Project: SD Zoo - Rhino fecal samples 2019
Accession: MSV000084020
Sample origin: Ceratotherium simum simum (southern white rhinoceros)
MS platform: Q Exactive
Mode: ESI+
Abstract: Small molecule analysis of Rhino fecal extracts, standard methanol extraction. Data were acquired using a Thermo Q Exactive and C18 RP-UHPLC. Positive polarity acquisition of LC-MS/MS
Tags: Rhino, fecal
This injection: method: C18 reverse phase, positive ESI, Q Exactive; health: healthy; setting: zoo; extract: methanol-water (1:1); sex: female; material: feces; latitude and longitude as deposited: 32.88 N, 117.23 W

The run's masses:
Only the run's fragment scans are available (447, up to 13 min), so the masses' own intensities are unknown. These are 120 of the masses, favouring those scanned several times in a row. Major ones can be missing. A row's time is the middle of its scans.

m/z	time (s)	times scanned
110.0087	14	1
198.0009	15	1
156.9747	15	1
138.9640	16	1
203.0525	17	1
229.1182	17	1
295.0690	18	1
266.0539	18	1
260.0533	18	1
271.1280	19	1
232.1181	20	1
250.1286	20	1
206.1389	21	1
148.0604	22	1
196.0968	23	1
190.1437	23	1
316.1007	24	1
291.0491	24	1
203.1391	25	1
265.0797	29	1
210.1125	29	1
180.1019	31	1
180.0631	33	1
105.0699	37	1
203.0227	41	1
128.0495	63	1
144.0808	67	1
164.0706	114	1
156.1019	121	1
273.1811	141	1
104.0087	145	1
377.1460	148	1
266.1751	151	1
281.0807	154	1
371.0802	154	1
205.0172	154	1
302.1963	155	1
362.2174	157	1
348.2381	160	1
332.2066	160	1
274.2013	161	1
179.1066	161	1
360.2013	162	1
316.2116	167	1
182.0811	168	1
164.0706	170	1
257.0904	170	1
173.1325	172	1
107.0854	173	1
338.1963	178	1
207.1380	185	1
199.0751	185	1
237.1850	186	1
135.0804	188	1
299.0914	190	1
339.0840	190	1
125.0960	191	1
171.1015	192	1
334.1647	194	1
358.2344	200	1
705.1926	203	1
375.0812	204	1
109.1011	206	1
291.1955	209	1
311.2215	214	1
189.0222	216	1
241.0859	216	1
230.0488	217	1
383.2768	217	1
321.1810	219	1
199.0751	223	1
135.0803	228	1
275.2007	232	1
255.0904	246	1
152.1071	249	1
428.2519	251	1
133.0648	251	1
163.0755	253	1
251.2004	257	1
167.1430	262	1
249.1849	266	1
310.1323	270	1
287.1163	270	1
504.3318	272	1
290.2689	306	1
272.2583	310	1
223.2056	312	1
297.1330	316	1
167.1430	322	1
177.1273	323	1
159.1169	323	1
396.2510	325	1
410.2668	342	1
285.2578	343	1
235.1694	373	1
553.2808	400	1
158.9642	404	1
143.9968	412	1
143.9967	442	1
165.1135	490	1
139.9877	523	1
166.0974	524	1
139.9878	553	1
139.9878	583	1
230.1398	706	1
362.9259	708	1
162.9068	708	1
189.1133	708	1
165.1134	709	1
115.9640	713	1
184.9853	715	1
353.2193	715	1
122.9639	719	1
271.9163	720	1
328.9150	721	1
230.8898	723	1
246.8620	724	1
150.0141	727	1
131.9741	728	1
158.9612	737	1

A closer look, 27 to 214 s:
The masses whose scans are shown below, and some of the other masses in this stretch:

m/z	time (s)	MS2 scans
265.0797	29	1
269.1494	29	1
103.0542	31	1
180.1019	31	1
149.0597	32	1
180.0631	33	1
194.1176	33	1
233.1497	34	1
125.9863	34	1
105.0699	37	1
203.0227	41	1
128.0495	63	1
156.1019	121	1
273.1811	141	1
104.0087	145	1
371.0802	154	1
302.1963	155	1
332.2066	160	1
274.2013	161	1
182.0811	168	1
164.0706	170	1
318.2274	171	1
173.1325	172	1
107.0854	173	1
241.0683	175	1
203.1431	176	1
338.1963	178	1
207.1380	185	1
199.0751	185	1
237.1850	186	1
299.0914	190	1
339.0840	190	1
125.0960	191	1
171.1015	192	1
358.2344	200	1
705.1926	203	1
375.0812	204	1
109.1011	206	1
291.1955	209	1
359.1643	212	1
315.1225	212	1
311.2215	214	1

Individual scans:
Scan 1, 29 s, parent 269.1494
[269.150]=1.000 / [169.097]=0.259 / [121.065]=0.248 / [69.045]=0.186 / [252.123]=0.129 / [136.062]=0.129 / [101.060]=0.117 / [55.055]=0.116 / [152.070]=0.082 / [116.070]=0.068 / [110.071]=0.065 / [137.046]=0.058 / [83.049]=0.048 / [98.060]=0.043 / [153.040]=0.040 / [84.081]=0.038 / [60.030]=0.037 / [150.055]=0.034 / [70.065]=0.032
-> Ion formula probably C13H21N2O4+. A better scan would help confirm this.
Peak assignments:
- 269.150: C13H21N2O4+ (precursor)
- 252.123: C13H18NO4+ loss of NH3
- 169.097: C8H13N2O2+
- 152.070: C8H10NO2+
- 150.055: C8H8NO2+
- 121.065: C8H9O+
- 116.070: C5H10NO2+
- 101.060: C5H9O2+
- 98.060: C5H8NO+
- 84.081: C5H10N+
- 83.049: C5H7O+
- 70.065: C4H8N+
- 69.045: C3H5N2+
- 55.055: C4H7+

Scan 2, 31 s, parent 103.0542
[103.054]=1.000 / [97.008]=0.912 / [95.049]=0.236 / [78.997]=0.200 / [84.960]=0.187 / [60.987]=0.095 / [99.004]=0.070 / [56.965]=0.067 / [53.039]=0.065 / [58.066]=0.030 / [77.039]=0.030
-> Composition C8H7+; not identified further. Another ion of the same compound would help confirm this. Some main peaks are unassigned, so the spectrum may be mixed.

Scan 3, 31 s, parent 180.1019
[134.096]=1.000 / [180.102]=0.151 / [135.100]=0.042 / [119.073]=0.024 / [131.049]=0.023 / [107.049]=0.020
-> [M+H]+ of C10H13NO2; best candidate, uncertain: N-Methylphenylalanine, CNC(Cc1ccccc1)C(=O)O. Likely class: Carboxylic acids and derivatives.
Peak assignments:
- 180.102: C10H14NO2+ (precursor)
- 134.096: C9H12N+ loss of CH2O2
Structure candidates for C10H13NO2 [M+H]+, most likely first:
- N-Methylphenylalanine, CNC(Cc1ccccc1)C(=O)O, p=0.63
- other, p=0.37

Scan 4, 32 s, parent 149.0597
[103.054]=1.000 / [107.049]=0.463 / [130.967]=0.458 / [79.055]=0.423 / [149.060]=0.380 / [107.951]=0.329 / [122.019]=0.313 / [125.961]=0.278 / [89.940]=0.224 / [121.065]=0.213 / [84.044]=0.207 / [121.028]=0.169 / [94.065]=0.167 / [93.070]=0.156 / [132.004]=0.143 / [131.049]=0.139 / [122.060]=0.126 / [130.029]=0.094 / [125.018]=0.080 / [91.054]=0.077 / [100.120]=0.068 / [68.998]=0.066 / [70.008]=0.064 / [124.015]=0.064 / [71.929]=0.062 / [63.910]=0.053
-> Ion C9H9O2+, likely [M+H]+ of C9H8O2; structure open.
Peak assignments:
- 149.060: C9H9O2+ (precursor)
- 131.049: C9H7O+ loss of H2O
- 121.065: C8H9O+ loss of CO
- 121.028: C7H5O2+ loss of C2H4
- 107.049: C7H7O+ loss of C2H2O
- 103.054: C8H7+ loss of CH2O2
- 93.070: C7H9+ loss of C2O2
- 91.054: C7H7+ loss of C2H2O2
- 79.055: C6H7+ loss of C3H2O2
- 68.998: C3HO2+ loss of C6H8

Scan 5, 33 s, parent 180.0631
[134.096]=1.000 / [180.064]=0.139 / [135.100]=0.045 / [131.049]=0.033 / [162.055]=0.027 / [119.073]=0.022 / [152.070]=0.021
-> Ion formula probably C7H11NNaO3+. Another ion of the same compound would help confirm this. Some main peaks are unassigned, so the spectrum may be mixed.

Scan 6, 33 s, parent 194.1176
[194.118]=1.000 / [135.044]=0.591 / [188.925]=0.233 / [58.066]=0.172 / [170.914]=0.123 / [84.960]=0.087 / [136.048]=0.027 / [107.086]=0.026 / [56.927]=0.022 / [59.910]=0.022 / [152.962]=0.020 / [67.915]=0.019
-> [M]+ of C11H16NO2; best candidate, uncertain: (4-carboxyphenyl)methyl-trimethylazanium, C[N+](C)(C)Cc1ccc(C(=O)O)cc1.
Peak assignments:
- 194.118: C11H16NO2+ (precursor)
- 135.044: C8H7O2+ loss of C3H9N
- 107.086: C8H11+ loss of C3H5NO2
- 58.066: C3H8N+
Structure candidates for C11H16NO2 [M]+, most likely first:
- (4-carboxyphenyl)methyl-trimethylazanium, C[N+](C)(C)Cc1ccc(C(=O)O)cc1, p=0.66
- (3-carboxyphenyl)methyl-trimethylazanium, C[N+](C)(C)Cc1cccc(C(=O)O)c1, p=0.03
- other, p=0.31

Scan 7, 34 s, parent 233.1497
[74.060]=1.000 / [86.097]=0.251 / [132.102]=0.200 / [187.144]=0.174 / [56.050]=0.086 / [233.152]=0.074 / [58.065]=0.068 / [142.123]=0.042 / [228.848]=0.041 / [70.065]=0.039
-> Ion C10H21N2O4+, likely [M+H]+ of C10H20N2O4; structure open. Likely class: Carboxylic acids and derivatives.
Peak assignments:
- 233.152: C10H21N2O4+ (precursor)
- 187.144: C9H19N2O2+ loss of CH2O2
- 142.123: C8H16NO+ loss of C2H5NO3
- 132.102: C6H14NO2+
- 86.097: C5H12N+
- 74.060: C3H8NO+
- 58.065: C3H8N+
- 56.050: C3H6N+

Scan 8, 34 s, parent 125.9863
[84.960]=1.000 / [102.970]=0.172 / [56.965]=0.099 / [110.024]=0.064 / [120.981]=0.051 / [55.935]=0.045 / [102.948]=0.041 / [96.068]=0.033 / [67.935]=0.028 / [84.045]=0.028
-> Likely calcium adduct ion: CaC3H4NO2+.

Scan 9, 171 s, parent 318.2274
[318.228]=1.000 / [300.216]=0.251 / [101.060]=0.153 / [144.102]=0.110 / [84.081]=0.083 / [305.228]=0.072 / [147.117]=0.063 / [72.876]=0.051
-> Ion formula probably C16H32NO5+.
Peak assignments:
- 318.228: C16H32NO5+ (precursor)
- 300.216: C16H30NO4+ loss of H2O
- 147.117: C11H15+
- 144.102: C7H14NO2+
- 101.060: C5H9O2+
- 84.081: C5H10N+
Structure candidates for C16H31NO5 [M+H]+, most likely first:
- COC(=O)C(N)CCCCOCCCCC(=O)OC(C)(C)C, p=0.11
- other, p=0.89

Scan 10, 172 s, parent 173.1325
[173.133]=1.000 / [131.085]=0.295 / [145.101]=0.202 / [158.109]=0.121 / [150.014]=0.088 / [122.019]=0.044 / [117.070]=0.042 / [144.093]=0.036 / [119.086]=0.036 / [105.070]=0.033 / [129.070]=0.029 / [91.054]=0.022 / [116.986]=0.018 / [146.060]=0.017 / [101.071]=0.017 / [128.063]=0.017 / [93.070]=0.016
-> Composition C13H17+; not identified further.
Peak assignments:
- 173.133: C13H17+ (precursor)
- 158.109: C12H14+•
- 145.101: C11H13+ loss of C2H4
- 144.093: C11H12+•
- 131.085: C10H11+ loss of C3H6
- 129.070: C10H9+ loss of C3H8
- 119.086: C9H11+ loss of C4H6
- 117.070: C9H9+ loss of C4H8
- 105.070: C8H9+ loss of C5H8
- 93.070: C7H9+ loss of C6H8
- 91.054: C7H7+ loss of C6H10

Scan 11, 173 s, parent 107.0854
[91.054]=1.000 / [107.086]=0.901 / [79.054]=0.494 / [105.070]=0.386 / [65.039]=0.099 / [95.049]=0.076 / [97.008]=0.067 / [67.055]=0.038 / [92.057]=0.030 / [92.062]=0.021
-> Composition C8H11+; not identified further.
Peak assignments:
- 107.086: C8H11+ (precursor)
- 91.054: C7H7+ loss of CH4
- 79.054: C6H7+ loss of C2H4
- 65.039: C5H5+ loss of C3H6

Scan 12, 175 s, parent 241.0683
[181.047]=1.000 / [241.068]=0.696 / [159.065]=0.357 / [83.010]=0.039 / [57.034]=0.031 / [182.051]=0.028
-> Best structure, with high confidence: triacetin, CC(=O)OCC(COC(C)=O)OC(C)=O (C9H14O6, [M+Na]+).
Peak assignments:
- 241.068: C9H14NaO6+ (precursor)
- 181.047: C7H10NaO4+ loss of C2H4O2
- 159.065: C7H11O4+ loss of C2H3NaO2
Structure candidates for C9H14O6 [M+Na]+, most likely first:
- triacetin, CC(=O)OCC(COC(C)=O)OC(C)=O, p=0.91
- other, p=0.09

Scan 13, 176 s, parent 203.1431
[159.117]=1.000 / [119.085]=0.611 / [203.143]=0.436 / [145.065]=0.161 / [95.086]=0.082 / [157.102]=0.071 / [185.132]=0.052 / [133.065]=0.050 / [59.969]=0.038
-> Composition C14H19O+; not identified further.
Peak assignments:
- 203.143: C14H19O+ (precursor)
- 185.132: C14H17+ loss of H2O
- 159.117: C12H15+ loss of C2H4O
- 157.102: C12H13+ loss of C2H6O
- 145.065: C10H9O+ loss of C4H10
- 133.065: C9H9O+ loss of C5H10
- 119.085: C9H11+ loss of C5H8O
- 95.086: C7H11+

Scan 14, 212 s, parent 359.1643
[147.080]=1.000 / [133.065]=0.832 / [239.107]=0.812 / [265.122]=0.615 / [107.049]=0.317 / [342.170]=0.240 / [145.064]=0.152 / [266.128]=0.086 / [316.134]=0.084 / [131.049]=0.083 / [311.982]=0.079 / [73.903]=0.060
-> Ion formula probably C24H23O3+.
Peak assignments:
- 265.122: C18H17O2+ loss of C6H6O
- 239.107: C16H15O2+
- 147.080: C10H11O+
- 145.064: C10H9O+
- 133.065: C9H9O+
- 131.049: C9H7O+
- 107.049: C7H7O+

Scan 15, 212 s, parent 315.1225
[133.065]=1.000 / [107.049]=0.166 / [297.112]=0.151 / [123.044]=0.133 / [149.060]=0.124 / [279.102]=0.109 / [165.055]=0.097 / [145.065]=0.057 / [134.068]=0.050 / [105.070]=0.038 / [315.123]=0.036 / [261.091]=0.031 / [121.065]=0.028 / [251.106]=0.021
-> Ion C18H19O5+, likely [M+H]+ of C18H18O5; structure open. Likely class: Furanoid lignans.
Peak assignments:
- 315.123: C18H19O5+ (precursor)
- 297.112: C18H17O4+ loss of H2O
- 279.102: C18H15O3+ loss of 2 H2O
- 165.055: C9H9O3+
- 149.060: C9H9O2+
- 145.065: C10H9O+
- 133.065: C9H9O+
- 123.044: C7H7O2+
- 107.049: C7H7O+
Structure candidates for C18H18O5 [M+H]+, most likely first:
- 5-Hydroxyenterolactone, O=C1OCC(Cc2cccc(O)c2)C1Cc1cc(O)cc(O)c1, p=0.26
- 4'-Hydroxyenterolactone, O=C1OCC(Cc2ccc(O)c(O)c2)C1Cc1cccc(O)c1, p=0.10
- 4-Hydroxyenterolactone, O=C1OCC(Cc2cccc(O)c2)C1Cc1ccc(O)c(O)c1, p=0.08
- 6'-Hydroxyenterolactone, O=C1OCC(Cc2cc(O)ccc2O)C1Cc1cccc(O)c1, p=0.04
- 6-Hydroxyenterolactone, O=C1OCC(Cc2cccc(O)c2)C1Cc1cc(O)ccc1O, p=0.04
- other, p=0.48

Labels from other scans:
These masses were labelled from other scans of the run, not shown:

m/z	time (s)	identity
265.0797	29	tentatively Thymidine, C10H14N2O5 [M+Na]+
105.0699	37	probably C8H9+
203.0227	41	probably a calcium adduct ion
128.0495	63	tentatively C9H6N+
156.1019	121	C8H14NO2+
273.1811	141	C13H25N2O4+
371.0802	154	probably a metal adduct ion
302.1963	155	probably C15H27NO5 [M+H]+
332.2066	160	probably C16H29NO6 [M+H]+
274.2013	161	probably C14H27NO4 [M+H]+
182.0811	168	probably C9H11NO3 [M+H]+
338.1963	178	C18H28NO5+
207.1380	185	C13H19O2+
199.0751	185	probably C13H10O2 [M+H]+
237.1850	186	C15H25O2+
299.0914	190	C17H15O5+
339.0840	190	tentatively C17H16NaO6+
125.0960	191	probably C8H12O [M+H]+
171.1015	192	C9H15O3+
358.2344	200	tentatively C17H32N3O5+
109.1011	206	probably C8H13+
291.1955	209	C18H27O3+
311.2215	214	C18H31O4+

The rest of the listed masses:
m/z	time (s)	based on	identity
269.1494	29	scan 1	tentatively C13H21N2O4+
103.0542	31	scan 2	probably C8H7+ (the spectrum may be mixed)
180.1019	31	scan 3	tentatively N-Methylphenylalanine, C10H13NO2 [M+H]+
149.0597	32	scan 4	probably C9H8O2 [M+H]+
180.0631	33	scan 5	tentatively C7H11NNaO3+ (the spectrum may be mixed)
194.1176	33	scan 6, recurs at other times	tentatively (4-carboxyphenyl)methyl-trimethylazanium, C11H16NO2 [M]+, usually a lab contaminant (perhaps background, or a peak's tail)
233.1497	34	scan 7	probably C10H20N2O4 [M+H]+
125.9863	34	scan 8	probably a calcium adduct ion
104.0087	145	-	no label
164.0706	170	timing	probably [M+H-H2O]+ of the molecule that gives 182.0811 (C9H11NO3)
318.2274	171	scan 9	tentatively C16H32NO5+
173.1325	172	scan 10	C13H17+
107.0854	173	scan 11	C8H11+
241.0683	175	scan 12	triacetin, C9H14O6 [M+Na]+
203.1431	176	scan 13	C14H19O+
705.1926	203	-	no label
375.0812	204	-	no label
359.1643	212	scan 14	tentatively C24H23O3+
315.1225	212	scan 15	probably C18H18O5 [M+H]+

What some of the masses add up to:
- At 168 s, 2 masses probably come from one molecule, C9H11NO3: 182.0811 [M+H]+ and 164.0706 [M+H-H2O]+.